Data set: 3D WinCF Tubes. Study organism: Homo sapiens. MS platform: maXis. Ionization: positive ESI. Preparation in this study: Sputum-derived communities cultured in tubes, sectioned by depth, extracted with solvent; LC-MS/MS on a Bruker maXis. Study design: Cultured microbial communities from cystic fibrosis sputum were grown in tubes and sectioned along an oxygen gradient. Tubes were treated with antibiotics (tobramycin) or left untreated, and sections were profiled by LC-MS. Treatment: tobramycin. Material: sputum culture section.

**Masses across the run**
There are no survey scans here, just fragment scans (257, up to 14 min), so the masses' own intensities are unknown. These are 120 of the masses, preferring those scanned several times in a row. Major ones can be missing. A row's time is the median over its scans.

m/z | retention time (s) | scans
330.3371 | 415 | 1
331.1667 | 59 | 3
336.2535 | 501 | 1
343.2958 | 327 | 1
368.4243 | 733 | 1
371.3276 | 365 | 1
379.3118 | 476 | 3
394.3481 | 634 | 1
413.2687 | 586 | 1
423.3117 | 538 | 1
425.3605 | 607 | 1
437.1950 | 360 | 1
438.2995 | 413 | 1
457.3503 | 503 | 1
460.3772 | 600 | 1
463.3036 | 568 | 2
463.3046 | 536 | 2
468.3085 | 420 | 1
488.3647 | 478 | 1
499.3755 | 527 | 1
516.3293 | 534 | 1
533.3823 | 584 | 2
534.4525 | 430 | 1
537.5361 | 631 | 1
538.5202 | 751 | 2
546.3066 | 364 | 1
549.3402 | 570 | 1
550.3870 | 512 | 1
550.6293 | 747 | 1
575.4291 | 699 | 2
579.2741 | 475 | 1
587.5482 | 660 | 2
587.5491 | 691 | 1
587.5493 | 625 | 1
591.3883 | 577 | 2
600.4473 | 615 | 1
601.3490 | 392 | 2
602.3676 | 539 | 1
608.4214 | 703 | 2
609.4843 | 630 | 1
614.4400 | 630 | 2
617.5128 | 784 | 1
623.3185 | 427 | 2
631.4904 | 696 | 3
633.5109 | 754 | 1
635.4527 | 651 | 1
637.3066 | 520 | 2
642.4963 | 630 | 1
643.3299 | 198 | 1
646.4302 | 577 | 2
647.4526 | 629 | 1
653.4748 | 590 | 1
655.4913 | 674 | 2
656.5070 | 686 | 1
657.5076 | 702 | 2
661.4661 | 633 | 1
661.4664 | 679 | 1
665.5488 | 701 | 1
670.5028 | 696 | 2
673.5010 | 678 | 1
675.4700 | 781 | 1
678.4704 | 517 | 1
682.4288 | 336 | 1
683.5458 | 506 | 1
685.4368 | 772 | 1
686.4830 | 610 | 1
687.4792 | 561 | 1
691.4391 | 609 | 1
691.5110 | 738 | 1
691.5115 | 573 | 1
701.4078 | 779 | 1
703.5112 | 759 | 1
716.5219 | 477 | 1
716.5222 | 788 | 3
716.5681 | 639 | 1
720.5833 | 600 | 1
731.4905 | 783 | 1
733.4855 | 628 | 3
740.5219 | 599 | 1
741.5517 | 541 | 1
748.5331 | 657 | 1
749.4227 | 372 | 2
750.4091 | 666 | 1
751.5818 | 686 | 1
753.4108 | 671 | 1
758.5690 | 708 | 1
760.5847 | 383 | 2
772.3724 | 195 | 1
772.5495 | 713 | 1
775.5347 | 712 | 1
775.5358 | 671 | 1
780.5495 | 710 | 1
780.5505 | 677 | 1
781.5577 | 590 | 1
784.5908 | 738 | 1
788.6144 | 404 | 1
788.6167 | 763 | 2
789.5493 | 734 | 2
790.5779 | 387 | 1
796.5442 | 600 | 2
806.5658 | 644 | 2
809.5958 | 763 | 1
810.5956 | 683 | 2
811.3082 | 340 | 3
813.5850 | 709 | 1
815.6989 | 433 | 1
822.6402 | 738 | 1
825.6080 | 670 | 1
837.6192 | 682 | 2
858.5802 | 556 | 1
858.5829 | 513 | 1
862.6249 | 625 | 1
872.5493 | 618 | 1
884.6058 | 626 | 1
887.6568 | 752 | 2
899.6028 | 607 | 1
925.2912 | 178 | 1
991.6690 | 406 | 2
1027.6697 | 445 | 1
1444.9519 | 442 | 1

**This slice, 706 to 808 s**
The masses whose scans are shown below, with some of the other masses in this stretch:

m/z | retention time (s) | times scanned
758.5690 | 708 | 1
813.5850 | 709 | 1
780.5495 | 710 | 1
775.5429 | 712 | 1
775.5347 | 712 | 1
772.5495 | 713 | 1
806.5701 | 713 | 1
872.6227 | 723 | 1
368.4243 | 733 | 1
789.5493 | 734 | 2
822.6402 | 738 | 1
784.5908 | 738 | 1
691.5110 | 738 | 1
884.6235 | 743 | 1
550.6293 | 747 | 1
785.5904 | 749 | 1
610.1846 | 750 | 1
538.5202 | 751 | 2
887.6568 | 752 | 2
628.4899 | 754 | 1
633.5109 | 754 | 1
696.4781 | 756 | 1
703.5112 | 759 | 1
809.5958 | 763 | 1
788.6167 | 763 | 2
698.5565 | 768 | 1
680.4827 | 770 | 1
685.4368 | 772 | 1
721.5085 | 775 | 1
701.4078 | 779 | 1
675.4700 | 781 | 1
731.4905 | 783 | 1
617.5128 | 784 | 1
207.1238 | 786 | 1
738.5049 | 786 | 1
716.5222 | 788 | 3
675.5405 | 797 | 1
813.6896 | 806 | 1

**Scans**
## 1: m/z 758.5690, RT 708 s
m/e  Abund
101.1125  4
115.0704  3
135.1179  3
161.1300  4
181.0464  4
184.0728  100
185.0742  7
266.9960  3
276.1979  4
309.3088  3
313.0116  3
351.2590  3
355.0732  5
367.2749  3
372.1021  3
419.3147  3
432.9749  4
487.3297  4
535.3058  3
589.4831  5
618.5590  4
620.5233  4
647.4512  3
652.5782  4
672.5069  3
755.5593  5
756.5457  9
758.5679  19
PC 34:2, C42H80NO8P, [M+H]+; phosphatidylcholine by its class-specific fragments.
Peak assignments:
589.4831 C37H65O5+
652.5782 C40H79NO3P+
758.5679 precursor

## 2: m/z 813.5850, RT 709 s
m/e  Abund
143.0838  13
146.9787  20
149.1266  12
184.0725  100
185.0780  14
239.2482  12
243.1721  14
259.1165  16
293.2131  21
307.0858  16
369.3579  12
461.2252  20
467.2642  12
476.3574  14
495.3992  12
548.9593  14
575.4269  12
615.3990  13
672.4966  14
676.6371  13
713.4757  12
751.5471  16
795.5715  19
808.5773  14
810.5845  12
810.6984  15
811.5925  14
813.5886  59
Neutral losses: H2O to 795.5715. Low-mass fragments fit 149.1266 C6H17N2O2+.

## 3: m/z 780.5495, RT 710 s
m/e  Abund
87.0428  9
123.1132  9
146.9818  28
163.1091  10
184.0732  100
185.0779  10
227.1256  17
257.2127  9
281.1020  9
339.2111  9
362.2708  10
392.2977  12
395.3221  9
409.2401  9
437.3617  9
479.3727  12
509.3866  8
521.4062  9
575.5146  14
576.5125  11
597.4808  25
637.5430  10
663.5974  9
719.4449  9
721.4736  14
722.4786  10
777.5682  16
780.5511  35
Elutes with scan 1, and together they fit one molecule, C42H80NO8P, as [M+H]+ there and [M+Na]+ here. So this ion is probably C42H80NNaO8P+.
Peak assignments:
87.0428 C4H7O2+
146.9818 C2H5NaO4P+
163.1091 C9H16NaO+
721.4736 C39H71NaO8P+
780.5511 precursor

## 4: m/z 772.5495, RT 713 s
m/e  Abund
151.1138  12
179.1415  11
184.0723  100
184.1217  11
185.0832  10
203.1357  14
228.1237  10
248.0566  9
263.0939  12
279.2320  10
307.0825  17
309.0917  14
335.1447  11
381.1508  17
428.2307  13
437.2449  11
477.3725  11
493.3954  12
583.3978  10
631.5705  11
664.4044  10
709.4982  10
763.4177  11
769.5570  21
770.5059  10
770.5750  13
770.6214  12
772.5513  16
A weak lead: PC 34:2;O2, C42H80NO10P, [M+H-H2O]+.

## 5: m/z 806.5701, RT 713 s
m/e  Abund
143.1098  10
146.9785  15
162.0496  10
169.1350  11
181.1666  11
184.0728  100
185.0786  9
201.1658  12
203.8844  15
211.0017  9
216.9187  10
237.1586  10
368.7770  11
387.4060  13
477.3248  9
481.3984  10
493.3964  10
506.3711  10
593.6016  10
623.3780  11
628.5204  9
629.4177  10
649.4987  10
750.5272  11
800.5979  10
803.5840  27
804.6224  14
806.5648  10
Probably PC 38:6, C46H80NO8P, as [M+H]+.

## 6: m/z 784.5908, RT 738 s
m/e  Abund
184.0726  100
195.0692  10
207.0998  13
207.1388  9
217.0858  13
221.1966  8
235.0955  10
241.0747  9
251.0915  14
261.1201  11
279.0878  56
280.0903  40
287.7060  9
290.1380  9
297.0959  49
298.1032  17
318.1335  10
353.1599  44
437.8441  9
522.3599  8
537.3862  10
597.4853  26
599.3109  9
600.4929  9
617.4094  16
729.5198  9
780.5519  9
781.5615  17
Best ion formula, uncertain: C44H83NO8P+. A better scan would help confirm this.

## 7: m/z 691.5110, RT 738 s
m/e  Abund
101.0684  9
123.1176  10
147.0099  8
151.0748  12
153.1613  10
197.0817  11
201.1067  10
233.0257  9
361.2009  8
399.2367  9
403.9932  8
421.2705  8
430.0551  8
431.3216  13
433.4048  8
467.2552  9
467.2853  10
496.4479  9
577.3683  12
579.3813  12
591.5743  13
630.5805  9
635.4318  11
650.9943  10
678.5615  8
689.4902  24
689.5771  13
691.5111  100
Best ion formula, uncertain: C39H72NaO8+. This ion alone may not settle the call.

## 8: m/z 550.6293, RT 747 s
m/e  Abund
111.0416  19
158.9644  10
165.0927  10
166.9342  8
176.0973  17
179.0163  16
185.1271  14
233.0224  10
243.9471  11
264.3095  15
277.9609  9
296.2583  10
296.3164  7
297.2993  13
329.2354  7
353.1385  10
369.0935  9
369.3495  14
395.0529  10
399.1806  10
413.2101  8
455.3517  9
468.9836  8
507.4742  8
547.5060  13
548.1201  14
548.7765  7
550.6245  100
Best ion formula, uncertain: C38H80N+. A better scan would help confirm this. Much of the strong signal is not assigned to this ion.

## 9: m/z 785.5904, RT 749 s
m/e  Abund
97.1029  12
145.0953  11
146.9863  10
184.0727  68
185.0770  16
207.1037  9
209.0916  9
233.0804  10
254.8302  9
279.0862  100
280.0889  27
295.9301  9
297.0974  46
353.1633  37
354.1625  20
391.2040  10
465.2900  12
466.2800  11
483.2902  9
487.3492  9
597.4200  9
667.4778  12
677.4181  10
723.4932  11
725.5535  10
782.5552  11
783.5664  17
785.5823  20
Best ion formula, uncertain: C44H83NO8P+. The selected precursor is its M+1 isotope peak.

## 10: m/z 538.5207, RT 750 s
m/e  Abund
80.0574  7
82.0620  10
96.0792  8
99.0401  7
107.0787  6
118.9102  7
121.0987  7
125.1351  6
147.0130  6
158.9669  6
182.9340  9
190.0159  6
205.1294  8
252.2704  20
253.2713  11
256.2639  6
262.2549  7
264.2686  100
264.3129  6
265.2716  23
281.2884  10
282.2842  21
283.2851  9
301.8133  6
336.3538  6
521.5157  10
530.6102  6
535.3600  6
Probably Cer 34:1;O2, C34H67NO3, as [M+H]+. (p = 0.89).
Peak assignments:
96.0792 C6H10N+
256.2639 C16H34NO+
264.2686 C18H34N+

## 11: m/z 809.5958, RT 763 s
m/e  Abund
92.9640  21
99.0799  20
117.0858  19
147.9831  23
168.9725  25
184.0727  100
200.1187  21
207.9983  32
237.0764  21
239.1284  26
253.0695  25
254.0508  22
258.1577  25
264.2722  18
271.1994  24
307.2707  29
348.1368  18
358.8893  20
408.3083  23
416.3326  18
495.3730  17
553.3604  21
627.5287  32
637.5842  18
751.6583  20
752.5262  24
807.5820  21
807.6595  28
Best ion formula, uncertain: C46H83NO8P+. The selected precursor is its M+1 isotope peak.

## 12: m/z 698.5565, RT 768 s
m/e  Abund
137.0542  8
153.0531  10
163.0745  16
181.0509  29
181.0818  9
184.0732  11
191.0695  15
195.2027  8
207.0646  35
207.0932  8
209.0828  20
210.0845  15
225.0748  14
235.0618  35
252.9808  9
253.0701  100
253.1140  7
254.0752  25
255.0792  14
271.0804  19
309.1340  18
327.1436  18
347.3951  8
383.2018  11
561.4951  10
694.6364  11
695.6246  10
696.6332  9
Best ion formula, uncertain: C40H76NO8+. A better scan would help confirm this. (p = 0.72).
Peak assignments:
153.0531 C8H9O3+
163.0745 C10H11O2+
191.0695 C11H11O3+
207.0646 C11H11O4+
225.0748 C11H13O5+
253.0701 C12H13O6+
271.0804 C12H15O7+
309.1340 C16H21O6+
327.1436 C16H23O7+

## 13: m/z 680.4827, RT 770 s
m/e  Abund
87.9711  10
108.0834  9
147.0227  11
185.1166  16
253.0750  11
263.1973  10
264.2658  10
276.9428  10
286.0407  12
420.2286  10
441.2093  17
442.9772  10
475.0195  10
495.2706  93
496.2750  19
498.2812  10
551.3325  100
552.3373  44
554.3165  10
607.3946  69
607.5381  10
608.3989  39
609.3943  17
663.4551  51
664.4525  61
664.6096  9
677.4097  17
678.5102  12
Best ion formula, uncertain: C42H67NO4P+.

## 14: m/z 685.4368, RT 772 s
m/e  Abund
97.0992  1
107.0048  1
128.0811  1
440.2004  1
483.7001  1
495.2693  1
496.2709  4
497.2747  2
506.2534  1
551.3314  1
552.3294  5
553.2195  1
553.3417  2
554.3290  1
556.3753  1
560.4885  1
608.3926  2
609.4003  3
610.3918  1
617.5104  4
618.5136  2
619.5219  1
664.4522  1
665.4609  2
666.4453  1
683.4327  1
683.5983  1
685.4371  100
Best ion formula, uncertain: C42H63NaO4P+. This ion alone may not settle the call.

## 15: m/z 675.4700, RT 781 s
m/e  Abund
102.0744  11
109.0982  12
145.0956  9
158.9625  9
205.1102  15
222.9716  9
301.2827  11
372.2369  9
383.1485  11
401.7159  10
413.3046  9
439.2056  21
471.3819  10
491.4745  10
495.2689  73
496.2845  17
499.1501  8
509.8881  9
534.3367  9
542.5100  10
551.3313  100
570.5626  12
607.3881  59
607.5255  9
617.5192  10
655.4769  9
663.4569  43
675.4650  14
Low-mass fragments fit 145.0956 C6H13N2O2+.

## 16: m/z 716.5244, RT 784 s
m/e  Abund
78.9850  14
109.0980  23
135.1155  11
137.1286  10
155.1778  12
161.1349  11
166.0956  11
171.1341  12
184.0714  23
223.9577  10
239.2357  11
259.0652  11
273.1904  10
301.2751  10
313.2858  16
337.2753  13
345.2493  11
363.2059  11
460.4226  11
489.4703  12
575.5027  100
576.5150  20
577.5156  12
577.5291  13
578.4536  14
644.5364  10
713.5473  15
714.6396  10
Best ion formula, uncertain: C39H75NO8P+. (p = 0.80). Likely class: Glycerophospholipids.
Peak assignments:
135.1155 C10H15+
155.1778 C11H23+
223.9577 C4H3NO8P+
239.2357 C16H31O+
313.2858 C23H37+
363.2059 C21H32O3P+
575.5027 C37H67O4+
577.5156 C37H69O4+
644.5364 C37H75NO5P+

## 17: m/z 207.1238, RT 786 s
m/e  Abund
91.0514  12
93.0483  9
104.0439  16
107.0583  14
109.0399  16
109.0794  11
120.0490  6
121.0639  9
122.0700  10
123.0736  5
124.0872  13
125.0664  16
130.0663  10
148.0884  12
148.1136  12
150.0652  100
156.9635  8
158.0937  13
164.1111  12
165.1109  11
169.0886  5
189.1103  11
Best ion formula, uncertain: C10H15N4O+. The call may need more than this one scan.

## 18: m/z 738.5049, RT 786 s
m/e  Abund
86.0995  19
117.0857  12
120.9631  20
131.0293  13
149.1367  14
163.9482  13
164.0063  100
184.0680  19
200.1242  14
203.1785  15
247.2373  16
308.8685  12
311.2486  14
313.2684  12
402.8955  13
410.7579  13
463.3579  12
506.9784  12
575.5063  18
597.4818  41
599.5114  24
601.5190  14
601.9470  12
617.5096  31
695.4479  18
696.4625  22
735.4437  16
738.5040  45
Best ion formula, uncertain: C39H74NNaO8P+. (p = 0.58). Likely class: Glycerophospholipids.
Peak assignments:
164.0063 C2H8NNaO4P+
200.1242 C8H19NNaO3+
203.1785 C15H23+
575.5063 C37H67O4+
597.4818 C37H66NaO4+
617.5096 C37H70NaO5+
738.5040 precursor

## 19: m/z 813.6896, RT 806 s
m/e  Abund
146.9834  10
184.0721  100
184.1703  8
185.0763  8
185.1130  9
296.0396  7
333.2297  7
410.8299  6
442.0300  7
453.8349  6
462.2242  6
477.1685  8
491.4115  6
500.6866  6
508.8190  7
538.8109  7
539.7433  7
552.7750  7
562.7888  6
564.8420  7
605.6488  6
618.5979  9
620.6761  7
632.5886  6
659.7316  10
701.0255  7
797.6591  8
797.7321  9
A weak lead: SM 42:2;O2, C47H93N2O6P, [M+H]+. A better scan would help confirm this. (p = 0.67).
Peak assignments:
146.9834 C4H4O4P+
184.1703 C11H22NO+

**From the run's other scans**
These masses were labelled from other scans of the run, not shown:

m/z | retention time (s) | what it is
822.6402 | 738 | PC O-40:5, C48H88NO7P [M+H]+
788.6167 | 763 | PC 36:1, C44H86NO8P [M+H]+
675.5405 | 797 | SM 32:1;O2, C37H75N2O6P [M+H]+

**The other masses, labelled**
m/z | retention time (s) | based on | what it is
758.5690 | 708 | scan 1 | PC 34:2, C42H80NO8P [M+H]+
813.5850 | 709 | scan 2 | not assigned
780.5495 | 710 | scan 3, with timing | probably [M+Na]+ of the molecule that gives 758.5690 (PC 34:2)
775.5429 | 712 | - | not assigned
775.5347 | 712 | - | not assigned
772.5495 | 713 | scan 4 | tentatively PC 34:2;O2, C42H80NO10P [M+H-H2O]+
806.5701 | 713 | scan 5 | likely PC 38:6, C46H80NO8P [M+H]+
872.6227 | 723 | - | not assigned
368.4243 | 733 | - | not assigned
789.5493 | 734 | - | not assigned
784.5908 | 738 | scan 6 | tentatively C44H83NO8P+
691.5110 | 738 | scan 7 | tentatively C39H72NaO8+
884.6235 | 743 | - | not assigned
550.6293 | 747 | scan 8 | tentatively C38H80N+ (the spectrum may be mixed)
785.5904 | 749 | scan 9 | perhaps an isotope peak of C44H83NO8P+
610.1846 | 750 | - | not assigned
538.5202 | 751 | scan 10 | likely Cer 34:1;O2, C34H67NO3 [M+H]+
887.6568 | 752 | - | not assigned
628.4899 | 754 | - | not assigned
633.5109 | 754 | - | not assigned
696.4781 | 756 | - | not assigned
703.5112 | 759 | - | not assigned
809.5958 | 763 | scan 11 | perhaps an isotope peak of C46H83NO8P+
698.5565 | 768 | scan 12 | tentatively C40H76NO8+
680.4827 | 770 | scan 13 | tentatively C42H67NO4P+
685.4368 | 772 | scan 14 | tentatively C42H63NaO4P+
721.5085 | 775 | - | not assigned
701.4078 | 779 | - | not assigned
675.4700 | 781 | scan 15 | not assigned
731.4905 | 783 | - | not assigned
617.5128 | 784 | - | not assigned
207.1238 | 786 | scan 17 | tentatively C10H15N4O+
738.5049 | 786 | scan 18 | tentatively C39H74NNaO8P+
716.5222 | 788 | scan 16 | tentatively C39H75NO8P+
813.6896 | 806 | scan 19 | tentatively SM 42:2;O2, C47H93N2O6P [M+H]+

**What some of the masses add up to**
- At 708 s, 2 masses probably come from one molecule, PC 34:2 (C42H80NO8P): 758.5690 [M+H]+ and 780.5495 [M+Na]+.